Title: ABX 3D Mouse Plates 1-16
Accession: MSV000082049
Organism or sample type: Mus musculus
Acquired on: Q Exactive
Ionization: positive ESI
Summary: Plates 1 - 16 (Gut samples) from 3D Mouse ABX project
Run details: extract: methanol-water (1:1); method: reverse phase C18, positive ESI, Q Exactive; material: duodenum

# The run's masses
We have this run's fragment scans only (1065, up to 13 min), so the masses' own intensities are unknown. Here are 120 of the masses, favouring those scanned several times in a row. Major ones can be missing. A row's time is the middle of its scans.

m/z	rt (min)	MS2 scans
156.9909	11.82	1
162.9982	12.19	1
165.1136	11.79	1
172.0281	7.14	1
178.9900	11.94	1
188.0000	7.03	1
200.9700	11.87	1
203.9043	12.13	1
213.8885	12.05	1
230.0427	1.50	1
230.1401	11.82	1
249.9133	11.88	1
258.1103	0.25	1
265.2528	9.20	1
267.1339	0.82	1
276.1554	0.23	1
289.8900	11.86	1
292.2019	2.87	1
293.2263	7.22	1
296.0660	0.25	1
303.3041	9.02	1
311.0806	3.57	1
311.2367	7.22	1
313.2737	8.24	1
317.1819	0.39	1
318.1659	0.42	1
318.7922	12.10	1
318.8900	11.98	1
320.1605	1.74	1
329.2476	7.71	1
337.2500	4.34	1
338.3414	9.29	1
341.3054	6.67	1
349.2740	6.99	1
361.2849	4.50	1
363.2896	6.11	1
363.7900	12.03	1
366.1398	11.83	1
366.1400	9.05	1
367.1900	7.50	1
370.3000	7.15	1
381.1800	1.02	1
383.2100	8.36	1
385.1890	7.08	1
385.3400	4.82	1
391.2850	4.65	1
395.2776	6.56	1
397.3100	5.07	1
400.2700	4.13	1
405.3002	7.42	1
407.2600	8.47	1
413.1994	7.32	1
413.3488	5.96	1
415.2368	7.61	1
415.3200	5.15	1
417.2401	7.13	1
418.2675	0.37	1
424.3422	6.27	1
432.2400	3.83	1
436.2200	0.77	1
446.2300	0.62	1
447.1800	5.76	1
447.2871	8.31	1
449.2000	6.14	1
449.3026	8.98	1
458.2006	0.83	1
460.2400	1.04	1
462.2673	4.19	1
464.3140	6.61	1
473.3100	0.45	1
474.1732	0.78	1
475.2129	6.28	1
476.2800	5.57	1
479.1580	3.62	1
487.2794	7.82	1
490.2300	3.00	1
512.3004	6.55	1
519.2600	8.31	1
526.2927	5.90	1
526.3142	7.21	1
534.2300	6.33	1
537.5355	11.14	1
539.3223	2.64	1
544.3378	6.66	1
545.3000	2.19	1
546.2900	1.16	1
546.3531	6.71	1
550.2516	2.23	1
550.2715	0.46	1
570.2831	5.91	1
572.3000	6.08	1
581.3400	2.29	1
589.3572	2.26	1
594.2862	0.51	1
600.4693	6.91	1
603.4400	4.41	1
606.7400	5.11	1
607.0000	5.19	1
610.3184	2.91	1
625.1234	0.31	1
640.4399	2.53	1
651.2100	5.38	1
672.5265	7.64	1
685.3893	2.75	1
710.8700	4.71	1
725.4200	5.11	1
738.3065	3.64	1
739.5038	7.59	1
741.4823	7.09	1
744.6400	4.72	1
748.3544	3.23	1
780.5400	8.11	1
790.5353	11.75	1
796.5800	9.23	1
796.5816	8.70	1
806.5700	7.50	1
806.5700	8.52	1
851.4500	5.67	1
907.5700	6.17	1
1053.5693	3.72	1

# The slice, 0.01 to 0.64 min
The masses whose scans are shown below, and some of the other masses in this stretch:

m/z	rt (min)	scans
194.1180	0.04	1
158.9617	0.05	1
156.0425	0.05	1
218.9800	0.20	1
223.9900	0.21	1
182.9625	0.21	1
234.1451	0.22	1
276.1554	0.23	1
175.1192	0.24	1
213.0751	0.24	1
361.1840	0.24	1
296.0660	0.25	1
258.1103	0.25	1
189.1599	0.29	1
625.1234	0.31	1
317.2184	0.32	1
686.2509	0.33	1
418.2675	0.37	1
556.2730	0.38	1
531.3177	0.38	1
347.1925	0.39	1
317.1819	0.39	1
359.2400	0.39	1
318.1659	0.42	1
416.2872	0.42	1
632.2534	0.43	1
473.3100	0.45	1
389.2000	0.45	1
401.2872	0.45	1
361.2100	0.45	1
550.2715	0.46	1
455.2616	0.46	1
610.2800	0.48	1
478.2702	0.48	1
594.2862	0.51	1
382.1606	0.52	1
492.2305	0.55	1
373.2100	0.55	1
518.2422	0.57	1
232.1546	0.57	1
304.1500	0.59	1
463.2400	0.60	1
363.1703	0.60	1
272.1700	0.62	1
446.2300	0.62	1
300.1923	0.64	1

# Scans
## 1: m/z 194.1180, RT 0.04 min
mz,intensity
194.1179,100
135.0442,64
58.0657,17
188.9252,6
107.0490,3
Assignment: Tentatively (4-carboxyphenyl)methyl-trimethylazanium, C[N+](C)(C)Cc1ccc(C(=O)O)cc1 (C11H16NO2, [M]+).
Chance of each structure for C11H16NO2 [M]+: (4-carboxyphenyl)methyl-trimethylazanium, C[N+](C)(C)Cc1ccc(C(=O)O)cc1: 0.58; (3-carboxyphenyl)methyl-trimethylazanium, C[N+](C)(C)Cc1cccc(C(=O)O)c1: 0.06; none of these: 0.36
Peak assignments: 58.0657 = C3H8N+; 135.0442 = C8H7O2+ (C3H9N lost); 194.1179 = C11H16NO2+ (precursor)

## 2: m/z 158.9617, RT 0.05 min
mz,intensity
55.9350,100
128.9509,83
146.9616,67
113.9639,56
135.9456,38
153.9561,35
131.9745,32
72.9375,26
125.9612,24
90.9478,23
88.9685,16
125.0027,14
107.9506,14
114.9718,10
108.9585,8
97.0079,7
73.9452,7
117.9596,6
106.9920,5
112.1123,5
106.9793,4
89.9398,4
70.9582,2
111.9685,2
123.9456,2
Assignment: Likely salt cluster ion.

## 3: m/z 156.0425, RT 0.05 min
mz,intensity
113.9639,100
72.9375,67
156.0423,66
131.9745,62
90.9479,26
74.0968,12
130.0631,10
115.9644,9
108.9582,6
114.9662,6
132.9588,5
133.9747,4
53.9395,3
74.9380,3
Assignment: Likely inorganic or metal-containing ion. This scan alone may not settle the call.

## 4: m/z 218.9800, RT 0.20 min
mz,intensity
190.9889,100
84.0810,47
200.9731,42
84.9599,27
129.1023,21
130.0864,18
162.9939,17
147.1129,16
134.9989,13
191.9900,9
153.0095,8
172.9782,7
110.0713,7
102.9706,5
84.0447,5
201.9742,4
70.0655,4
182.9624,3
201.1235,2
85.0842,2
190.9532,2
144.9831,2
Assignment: Likely inorganic or metal-containing ion. This scan alone may not settle the call.

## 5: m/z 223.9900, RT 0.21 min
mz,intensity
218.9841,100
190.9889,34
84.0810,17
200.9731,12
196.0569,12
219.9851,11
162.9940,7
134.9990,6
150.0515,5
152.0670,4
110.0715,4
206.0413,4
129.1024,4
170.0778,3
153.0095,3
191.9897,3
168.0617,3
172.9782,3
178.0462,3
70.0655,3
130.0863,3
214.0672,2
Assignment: Likely metal adduct ion.

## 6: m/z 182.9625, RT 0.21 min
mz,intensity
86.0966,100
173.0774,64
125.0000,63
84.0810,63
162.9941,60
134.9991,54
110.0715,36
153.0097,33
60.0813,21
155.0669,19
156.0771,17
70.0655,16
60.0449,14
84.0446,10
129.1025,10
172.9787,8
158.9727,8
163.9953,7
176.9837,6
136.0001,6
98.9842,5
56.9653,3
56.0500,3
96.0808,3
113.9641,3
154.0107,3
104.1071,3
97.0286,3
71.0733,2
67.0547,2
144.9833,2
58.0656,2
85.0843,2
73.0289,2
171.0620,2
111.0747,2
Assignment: No confident match or formula.

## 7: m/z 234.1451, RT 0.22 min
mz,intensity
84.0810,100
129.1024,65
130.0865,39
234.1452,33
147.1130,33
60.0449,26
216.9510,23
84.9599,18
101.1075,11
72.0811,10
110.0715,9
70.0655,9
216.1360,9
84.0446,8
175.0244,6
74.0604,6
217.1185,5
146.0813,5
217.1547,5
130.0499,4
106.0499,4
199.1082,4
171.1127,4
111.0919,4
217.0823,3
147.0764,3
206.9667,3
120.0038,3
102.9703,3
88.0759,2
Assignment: Likely Seryl-lysine, NCCCCC(NC(=O)C(N)CO)C(=O)O or a close isomer (C9H19N3O4, [M+H]+). Likely class: Carboxylic acids and derivatives.
Peak assignments: 60.0449 = C2H6NO+; 70.0655 = C4H8N+; 72.0811 = C4H10N+; 74.0604 = C3H8NO+; 84.0446 = C4H6NO+; 84.0810 = C5H10N+; 101.1075 = C5H13N2+; 106.0499 = C3H8NO3+; 110.0715 = C5H8N3+; 129.1024 = C6H13N2O+; 130.0499 = C5H8NO3+; 130.0865 = C6H12NO2+; 146.0813 = C6H12NO3+ (C3H8N2O lost); 147.1130 = C6H15N2O2+ (C3H5NO2 lost); 199.1082 = C9H15N2O3+ (H2O + NH3 lost); 217.1185 = C9H17N2O4+ (NH3 lost); 234.1452 = C9H20N3O4+ (precursor)

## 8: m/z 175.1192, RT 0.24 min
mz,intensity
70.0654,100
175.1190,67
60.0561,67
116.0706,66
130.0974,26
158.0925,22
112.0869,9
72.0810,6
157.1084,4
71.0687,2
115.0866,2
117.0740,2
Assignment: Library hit: Arginine; C6H14N4O2; [M+H]+; N=C(N)NCCCC(N)C(=O)O. Isomers are not excluded. Compound class: Carboxylic acids and derivatives.
Peak assignments: 70.0654 = C4H8N+; 72.0810 = C4H10N+; 112.0869 = C5H10N3+ (CH5NO2 lost); 115.0866 = C5H11N2O+ (CH4N2O lost); 116.0706 = C5H10NO2+ from *CCCC(N)C(=O)O; 130.0974 = C5H12N3O+ (CH3NO lost); 157.1084 = C6H13N4O+ (H2O lost); 158.0925 = C6H12N3O2+ (NH3 lost); 175.1190 = C6H15N4O2+ (precursor)

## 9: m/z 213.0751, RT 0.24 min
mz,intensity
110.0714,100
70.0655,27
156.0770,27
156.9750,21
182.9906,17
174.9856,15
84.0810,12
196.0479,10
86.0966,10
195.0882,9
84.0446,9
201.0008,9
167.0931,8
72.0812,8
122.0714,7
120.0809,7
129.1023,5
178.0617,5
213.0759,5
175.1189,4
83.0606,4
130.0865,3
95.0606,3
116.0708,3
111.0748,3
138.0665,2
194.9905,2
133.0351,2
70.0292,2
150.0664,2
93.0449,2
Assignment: Elutes with scan 8, and the two masses fit one molecule, C6H14N4O2, as [M+H]+ there and [M+K]+ here. [M+K]+ of C6H14N4O2; a weak lead is Arginine, NC(N)=NCCCC(N)C(=O)O or something close to it. Likely class: Carboxylic acids and derivatives.
Chance of each structure for C6H14N4O2 [M+K]+: Arginine, NC(N)=NCCCC(N)C(=O)O: 0.33; none of these: 0.67
Peak assignments: 70.0655 = C4H8N+; 72.0812 = C4H10N+; 84.0446 = C4H6NO+; 84.0810 = C5H10N+; 86.0966 = C5H12N+; 110.0714 = C5H8N3+; 122.0714 = C6H8N3+; 129.1023 = C6H13N2O+ (HKN2O lost); 156.0770 = C6H10N3O2+; 196.0479 = C6H11KN3O2+ (NH3 lost); 213.0759 = C6H14KN4O2+ (precursor)

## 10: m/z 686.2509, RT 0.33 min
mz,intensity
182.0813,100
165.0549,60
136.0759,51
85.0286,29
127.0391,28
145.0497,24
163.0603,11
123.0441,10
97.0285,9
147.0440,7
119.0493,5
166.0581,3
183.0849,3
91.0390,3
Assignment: Formula only (level 4): ion C27H44NO19+; adduct uncertain.
Peak assignments: 85.0286 = C4H5O2+; 97.0285 = C5H5O2+; 119.0493 = C8H7O+; 123.0441 = C7H7O2+; 127.0391 = C6H7O3+; 145.0497 = C6H9O4+; 147.0440 = C9H7O2+; 163.0603 = C6H11O5+; 165.0549 = C9H9O3+; 182.0813 = C9H12NO3+

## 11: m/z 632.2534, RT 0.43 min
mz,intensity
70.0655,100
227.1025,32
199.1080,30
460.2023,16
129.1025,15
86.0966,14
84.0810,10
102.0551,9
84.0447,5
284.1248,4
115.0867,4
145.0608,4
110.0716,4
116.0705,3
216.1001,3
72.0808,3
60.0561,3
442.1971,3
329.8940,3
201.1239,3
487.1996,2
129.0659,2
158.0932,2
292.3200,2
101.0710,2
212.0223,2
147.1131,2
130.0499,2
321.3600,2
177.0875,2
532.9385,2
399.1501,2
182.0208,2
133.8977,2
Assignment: C24H38N7O13+; most likely C24H37N7O13 as [M+H]+. No structure assigned. Likely class: Polypeptides.
Chance of each structure for C24H37N7O13 [M+H]+: CC(NC(=O)C(CO)NC(=O)CNC(=O)C(CCC(=O)O)NC(=O)C1CCCN1C(=O)C(CC(=O)O)NC(=O)CN)C(=O)O (in silico): 0.18; none of these: 0.82
Peak assignments: 70.0655 = C4H8N+; 84.0447 = C4H6NO+; 84.0810 = C5H10N+; 86.0966 = C5H12N+; 102.0551 = C4H8NO2+; 115.0867 = C5H11N2O+; 129.1025 = C6H13N2O+; 199.1080 = C9H15N2O3+; 227.1025 = C10H15N2O4+

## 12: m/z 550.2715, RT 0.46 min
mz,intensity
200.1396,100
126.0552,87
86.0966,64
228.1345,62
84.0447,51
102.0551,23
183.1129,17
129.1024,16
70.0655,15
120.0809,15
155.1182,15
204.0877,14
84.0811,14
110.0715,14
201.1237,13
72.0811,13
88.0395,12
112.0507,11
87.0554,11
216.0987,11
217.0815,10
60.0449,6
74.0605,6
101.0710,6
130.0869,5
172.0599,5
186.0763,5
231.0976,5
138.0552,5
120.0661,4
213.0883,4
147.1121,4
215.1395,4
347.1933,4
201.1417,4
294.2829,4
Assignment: C22H40N5O11+; most likely C22H39N5O11 as [M+H]+. No structure assigned.
Chance of each structure for C22H39N5O11 [M+H]+: CCC(C)C(NC(=O)C(N)CC(=O)NC1OC(CO)C(O)C(O)C1NC(C)=O)C(=O)NC(C(=O)O)C(C)O (in silico): 0.08; CCC(C)C(NC(=O)C(N)CC(N)=O)C(=O)NC(C(=O)O)C(C)OC1OC(CO)C(O)C(O)C1NC(C)=O (in silico): 0.03; none of these: 0.89
Peak assignments: 60.0449 = C2H6NO+; 70.0655 = C4H8N+; 72.0811 = C4H10N+; 74.0605 = C3H8NO+; 84.0447 = C4H6NO+; 84.0811 = C5H10N+; 86.0966 = C5H12N+; 87.0554 = C3H7N2O+; 88.0395 = C3H6NO2+; 101.0710 = C4H9N2O+; 102.0551 = C4H8NO2+; 110.0715 = C5H8N3+; 112.0507 = C4H6N3O+; 120.0661 = C4H10NO3+; 120.0809 = C8H10N+; 126.0552 = C6H8NO2+; 129.1024 = C6H13N2O+; 130.0869 = C6H12NO2+; 138.0552 = C7H8NO2+; 147.1121 = C6H15N2O2+; 155.1182 = C8H15N2O+; 172.0599 = C7H10NO4+; 183.1129 = C9H15N2O2+; 186.0763 = C8H12NO4+; 200.1396 = C9H18N3O2+; 201.1237 = C9H17N2O3+; 213.0883 = C9H13N2O4+; 216.0987 = C8H14N3O4+; 217.0815 = C8H13N2O5+; 228.1345 = C10H18N3O3+; 231.0976 = C9H15N2O5+

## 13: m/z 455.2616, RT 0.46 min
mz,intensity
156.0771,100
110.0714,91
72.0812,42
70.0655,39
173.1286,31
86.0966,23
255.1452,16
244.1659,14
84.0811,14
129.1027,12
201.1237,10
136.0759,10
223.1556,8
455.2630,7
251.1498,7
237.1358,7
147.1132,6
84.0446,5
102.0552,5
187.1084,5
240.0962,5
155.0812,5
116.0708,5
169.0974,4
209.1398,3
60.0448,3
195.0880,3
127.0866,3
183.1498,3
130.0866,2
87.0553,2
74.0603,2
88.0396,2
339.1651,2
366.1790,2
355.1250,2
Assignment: C20H35N6O6+; most likely C20H34N6O6 as [M+H]+. No structure assigned. Likely class: Polypeptides.
Chance of each structure for C20H34N6O6 [M+H]+: CC(C)CC(NC(=O)C(N)CO)C(=O)NC(C(=O)NC(Cc1cnc[nH]1)C(=O)O)C(C)C (in silico): 0.08; CCC(C)C(NC(=O)C(N)CO)C(=O)NC(C(=O)NC(Cc1cnc[nH]1)C(=O)O)C(C)C (in silico): 0.05; none of these: 0.87
Peak assignments: 70.0655 = C4H8N+; 72.0812 = C4H10N+; 84.0446 = C4H6NO+; 84.0811 = C5H10N+; 86.0966 = C5H12N+; 102.0552 = C4H8NO2+; 110.0714 = C5H8N3+; 116.0708 = C5H10NO2+; 129.1027 = C6H13N2O+; 136.0759 = C8H10NO+; 147.1132 = C6H15N2O2+; 155.0812 = C7H11N2O2+; 156.0771 = C6H10N3O2+; 169.0974 = C8H13N2O2+; 173.1286 = C8H17N2O2+; 187.1084 = C8H15N2O3+; 201.1237 = C9H17N2O3+; 223.1556 = C11H19N4O+; 237.1358 = C11H17N4O2+; 244.1659 = C11H22N3O3+; 255.1452 = C11H19N4O3+; 455.2630 = C20H35N6O6+ (precursor)

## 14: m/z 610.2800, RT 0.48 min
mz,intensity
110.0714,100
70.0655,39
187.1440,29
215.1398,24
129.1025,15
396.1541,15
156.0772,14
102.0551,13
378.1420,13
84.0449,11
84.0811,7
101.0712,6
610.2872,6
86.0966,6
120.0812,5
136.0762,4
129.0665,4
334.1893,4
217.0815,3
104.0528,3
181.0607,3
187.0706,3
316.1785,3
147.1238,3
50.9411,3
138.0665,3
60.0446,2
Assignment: Tentative composition C24H41N7NaO10+. This ion alone may not settle the call.
Peak assignments: 70.0655 = C4H8N+; 84.0449 = C4H6NO+; 84.0811 = C5H10N+; 86.0966 = C5H12N+; 101.0712 = C4H9N2O+; 102.0551 = C4H8NO2+; 110.0714 = C5H8N3+; 120.0812 = C8H10N+; 129.1025 = C6H13N2O+; 156.0772 = C6H10N3O2+; 187.1440 = C9H19N2O2+; 215.1398 = C10H19N2O3+; 378.1420 = C16H20N5O6+; 610.2872 = C24H41N7NaO10+ (precursor)

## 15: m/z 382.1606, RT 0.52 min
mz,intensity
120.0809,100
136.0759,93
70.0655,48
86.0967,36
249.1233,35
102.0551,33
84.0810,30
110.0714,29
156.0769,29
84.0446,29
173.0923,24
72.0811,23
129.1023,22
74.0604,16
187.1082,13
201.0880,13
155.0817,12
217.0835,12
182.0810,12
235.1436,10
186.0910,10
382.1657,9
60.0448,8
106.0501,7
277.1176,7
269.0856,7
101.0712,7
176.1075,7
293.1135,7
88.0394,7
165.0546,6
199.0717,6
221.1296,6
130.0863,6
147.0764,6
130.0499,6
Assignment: [M+H]+ of C17H23N3O7; a weak lead is Ala-Glu-Tyr, CC(N)C(=O)NC(CCC(=O)O)C(=O)NC(Cc1ccc(O)cc1)C(=O)O or something close to it.
Chance of each structure for C17H23N3O7 [M+H]+: Ala-Glu-Tyr, CC(N)C(=O)NC(CCC(=O)O)C(=O)NC(Cc1ccc(O)cc1)C(=O)O: 0.11; none of these: 0.89
Peak assignments: 60.0448 = C2H6NO+; 70.0655 = C4H8N+; 72.0811 = C4H10N+; 74.0604 = C3H8NO+; 84.0446 = C4H6NO+; 84.0810 = C5H10N+; 86.0967 = C5H12N+; 88.0394 = C3H6NO2+; 101.0712 = C4H9N2O+; 102.0551 = C4H8NO2+; 106.0501 = C3H8NO3+; 110.0714 = C5H8N3+; 120.0809 = C8H10N+; 129.1023 = C6H13N2O+; 130.0499 = C5H8NO3+; 130.0863 = C6H12NO2+; 136.0759 = C8H10NO+; 147.0764 = C5H11N2O3+; 155.0817 = C7H11N2O2+; 156.0769 = C6H10N3O2+; 165.0546 = C9H9O3+; 173.0923 = C7H13N2O3+; 176.1075 = C11H14NO+; 182.0810 = C9H12NO3+; 186.0910 = C12H12NO+; 187.1082 = C8H15N2O3+; 199.0717 = C8H11N2O4+; 201.0880 = C8H13N2O4+; 221.1296 = C12H17N2O2+; 235.1436 = C13H19N2O2+; 249.1233 = C13H17N2O3+; 277.1176 = C14H17N2O4+; 293.1135 = C14H17N2O5+ (C3H7NO2 lost); 382.1657 = C17H24N3O7+ (precursor)

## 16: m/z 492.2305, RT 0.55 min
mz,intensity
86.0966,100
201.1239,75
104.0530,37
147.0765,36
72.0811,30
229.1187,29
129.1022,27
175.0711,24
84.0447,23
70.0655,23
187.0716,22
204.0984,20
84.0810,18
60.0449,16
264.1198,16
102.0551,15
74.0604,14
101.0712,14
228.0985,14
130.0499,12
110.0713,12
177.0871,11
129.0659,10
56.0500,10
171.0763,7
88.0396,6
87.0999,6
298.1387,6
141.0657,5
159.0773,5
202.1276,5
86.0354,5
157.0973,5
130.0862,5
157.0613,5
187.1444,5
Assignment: C19H34N5O10+; most likely C19H33N5O10 as [M+H]+. No structure assigned. Likely class: Polypeptides.
Chance of each structure for C19H33N5O10 [M+H]+: CC(C)CC(NC(=O)C(N)CC(=O)O)C(=O)NC(CO)C(=O)NC(CO)C(=O)NC(C)C(=O)O (in silico): 0.14; none of these: 0.86
Peak assignments: 56.0500 = C3H6N+; 60.0449 = C2H6NO+; 70.0655 = C4H8N+; 72.0811 = C4H10N+; 74.0604 = C3H8NO+; 84.0447 = C4H6NO+; 84.0810 = C5H10N+; 86.0966 = C5H12N+; 88.0396 = C3H6NO2+; 101.0712 = C4H9N2O+; 102.0551 = C4H8NO2+; 110.0713 = C5H8N3+; 129.0659 = C5H9N2O2+; 129.1022 = C6H13N2O+; 130.0499 = C5H8NO3+; 130.0862 = C6H12NO2+; 141.0657 = C6H9N2O2+; 147.0765 = C5H11N2O3+; 157.0613 = C6H9N2O3+; 157.0973 = C7H13N2O2+; 159.0773 = C6H11N2O3+; 171.0763 = C7H11N2O3+; 175.0711 = C6H11N2O4+; 177.0871 = C6H13N2O4+; 187.0716 = C7H11N2O4+; 187.1444 = C9H19N2O2+; 201.1239 = C9H17N2O3+; 204.0984 = C7H14N3O4+; 228.0985 = C9H14N3O4+; 229.1187 = C10H17N2O4+; 264.1198 = C9H18N3O6+

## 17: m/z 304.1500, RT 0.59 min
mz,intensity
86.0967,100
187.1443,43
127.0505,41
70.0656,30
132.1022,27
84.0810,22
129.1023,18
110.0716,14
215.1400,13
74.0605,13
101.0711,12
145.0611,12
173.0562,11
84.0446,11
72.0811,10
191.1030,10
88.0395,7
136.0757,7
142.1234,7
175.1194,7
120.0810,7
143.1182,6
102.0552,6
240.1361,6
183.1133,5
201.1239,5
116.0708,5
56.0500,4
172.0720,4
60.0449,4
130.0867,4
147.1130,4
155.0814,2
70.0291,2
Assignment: C12H22N3O6+; most likely C12H21N3O6 as [M+H]+. No structure assigned.
Chance of each structure for C12H21N3O6 [M+H]+: Gly-Asp-Ile, CCC(C)C(NC(=O)C(CC(=O)O)NC(=O)CN)C(=O)O: 0.11; none of these: 0.89
Peak assignments: 56.0500 = C3H6N+; 70.0656 = C4H8N+; 72.0811 = C4H10N+; 74.0605 = C3H8NO+; 84.0446 = C4H6NO+; 84.0810 = C5H10N+; 86.0967 = C5H12N+; 88.0395 = C3H6NO2+; 101.0711 = C4H9N2O+; 102.0552 = C4H8NO2+; 110.0716 = C5H8N3+; 116.0708 = C5H10NO2+; 120.0810 = C8H10N+; 127.0505 = C5H7N2O2+; 129.1023 = C6H13N2O+; 132.1022 = C6H14NO2+; 136.0757 = C8H10NO+; 142.1234 = C8H16NO+; 143.1182 = C7H15N2O+; 145.0611 = C5H9N2O3+; 172.0720 = C6H10N3O3+; 173.0562 = C6H9N2O4+; 183.1133 = C9H15N2O2+; 187.1443 = C9H19N2O2+; 191.1030 = C7H15N2O4+; 201.1239 = C9H17N2O3+; 215.1400 = C10H19N2O3+ (C2H3NO3 lost)

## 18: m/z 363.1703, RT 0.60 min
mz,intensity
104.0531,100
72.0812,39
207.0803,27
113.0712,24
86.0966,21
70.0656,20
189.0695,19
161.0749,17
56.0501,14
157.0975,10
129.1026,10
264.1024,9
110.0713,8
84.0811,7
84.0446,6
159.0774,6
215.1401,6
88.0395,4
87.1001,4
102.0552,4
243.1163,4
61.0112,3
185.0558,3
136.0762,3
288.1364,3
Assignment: C14H27N4O5S+; most likely C14H26N4O5S as [M+H]+. No structure assigned. Likely class: Polypeptides.
Chance of each structure for C14H26N4O5S [M+H]+: CSCCC(NC(=O)CNC(=O)C(N)C(C)C)C(=O)NCC(=O)O (in silico): 0.11; none of these: 0.89
Peak assignments: 56.0501 = C3H6N+; 70.0656 = C4H8N+; 72.0812 = C4H10N+; 84.0446 = C4H6NO+; 84.0811 = C5H10N+; 86.0966 = C5H12N+; 88.0395 = C3H6NO2+; 104.0531 = C4H10NS+; 110.0713 = C5H8N3+; 113.0712 = C5H9N2O+; 129.1026 = C6H13N2O+; 157.0975 = C7H13N2O2+; 159.0774 = C6H11N2O3+; 161.0749 = C6H13N2OS+; 189.0695 = C7H13N2O2S+; 207.0803 = C7H15N2O3S+; 215.1401 = C10H19N2O3+; 264.1024 = C9H18N3O4S+ (C5H9NO lost)

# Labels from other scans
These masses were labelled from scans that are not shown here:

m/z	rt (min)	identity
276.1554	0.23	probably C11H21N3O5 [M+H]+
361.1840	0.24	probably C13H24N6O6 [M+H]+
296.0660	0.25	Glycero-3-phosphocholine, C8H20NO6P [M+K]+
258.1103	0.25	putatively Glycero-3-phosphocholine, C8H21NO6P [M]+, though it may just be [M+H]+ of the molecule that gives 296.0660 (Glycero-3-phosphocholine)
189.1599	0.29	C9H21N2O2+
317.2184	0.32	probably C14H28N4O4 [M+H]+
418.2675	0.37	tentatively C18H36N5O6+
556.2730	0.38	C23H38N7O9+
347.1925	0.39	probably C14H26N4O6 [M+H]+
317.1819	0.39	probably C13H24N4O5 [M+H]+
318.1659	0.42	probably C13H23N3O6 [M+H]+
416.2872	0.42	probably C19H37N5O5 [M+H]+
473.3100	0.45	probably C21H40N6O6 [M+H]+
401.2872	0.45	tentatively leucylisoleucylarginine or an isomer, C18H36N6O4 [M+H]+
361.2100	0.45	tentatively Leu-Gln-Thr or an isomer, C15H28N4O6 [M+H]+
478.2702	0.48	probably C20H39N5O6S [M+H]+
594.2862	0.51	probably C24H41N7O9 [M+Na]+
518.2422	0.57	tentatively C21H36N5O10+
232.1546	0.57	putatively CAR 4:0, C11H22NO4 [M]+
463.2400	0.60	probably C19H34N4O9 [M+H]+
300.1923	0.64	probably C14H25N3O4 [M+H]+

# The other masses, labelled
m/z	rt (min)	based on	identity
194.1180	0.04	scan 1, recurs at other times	tentatively (4-carboxyphenyl)methyl-trimethylazanium, C11H16NO2 [M]+, usually a lab contaminant (perhaps background, or a peak's tail)
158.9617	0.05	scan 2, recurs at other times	probably a salt cluster ion (perhaps background, or a peak's tail)
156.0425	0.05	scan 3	probably an inorganic or metal-containing ion
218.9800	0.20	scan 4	probably an inorganic or metal-containing ion
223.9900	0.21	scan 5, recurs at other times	probably a metal adduct ion (perhaps background, or a peak's tail)
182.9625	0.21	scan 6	no label
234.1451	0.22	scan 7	likely Seryl-lysine or an isomer, C9H19N3O4 [M+H]+
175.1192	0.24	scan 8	putatively Arginine, C6H14N4O2 [M+H]+
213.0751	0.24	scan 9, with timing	probably [M+K]+ of the molecule that gives 175.1192 (putatively Arginine)
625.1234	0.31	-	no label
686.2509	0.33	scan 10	C27H44NO19+
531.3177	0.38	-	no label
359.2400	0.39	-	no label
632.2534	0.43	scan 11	probably C24H37N7O13 [M+H]+
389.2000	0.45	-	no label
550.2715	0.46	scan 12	probably C22H39N5O11 [M+H]+
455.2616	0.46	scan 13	probably C20H34N6O6 [M+H]+
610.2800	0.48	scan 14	tentatively C24H41N7NaO10+
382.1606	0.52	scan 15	tentatively Ala-Glu-Tyr or an isomer, C17H23N3O7 [M+H]+
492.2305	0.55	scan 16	probably C19H33N5O10 [M+H]+
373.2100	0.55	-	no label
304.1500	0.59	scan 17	probably C12H21N3O6 [M+H]+
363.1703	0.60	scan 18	probably C14H26N4O5S [M+H]+
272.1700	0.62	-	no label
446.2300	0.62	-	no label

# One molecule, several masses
- At 0.24 min, 2 masses probably come from one molecule, putatively Arginine (C6H14N4O2): 175.1192 [M+H]+ and 213.0751 [M+K]+.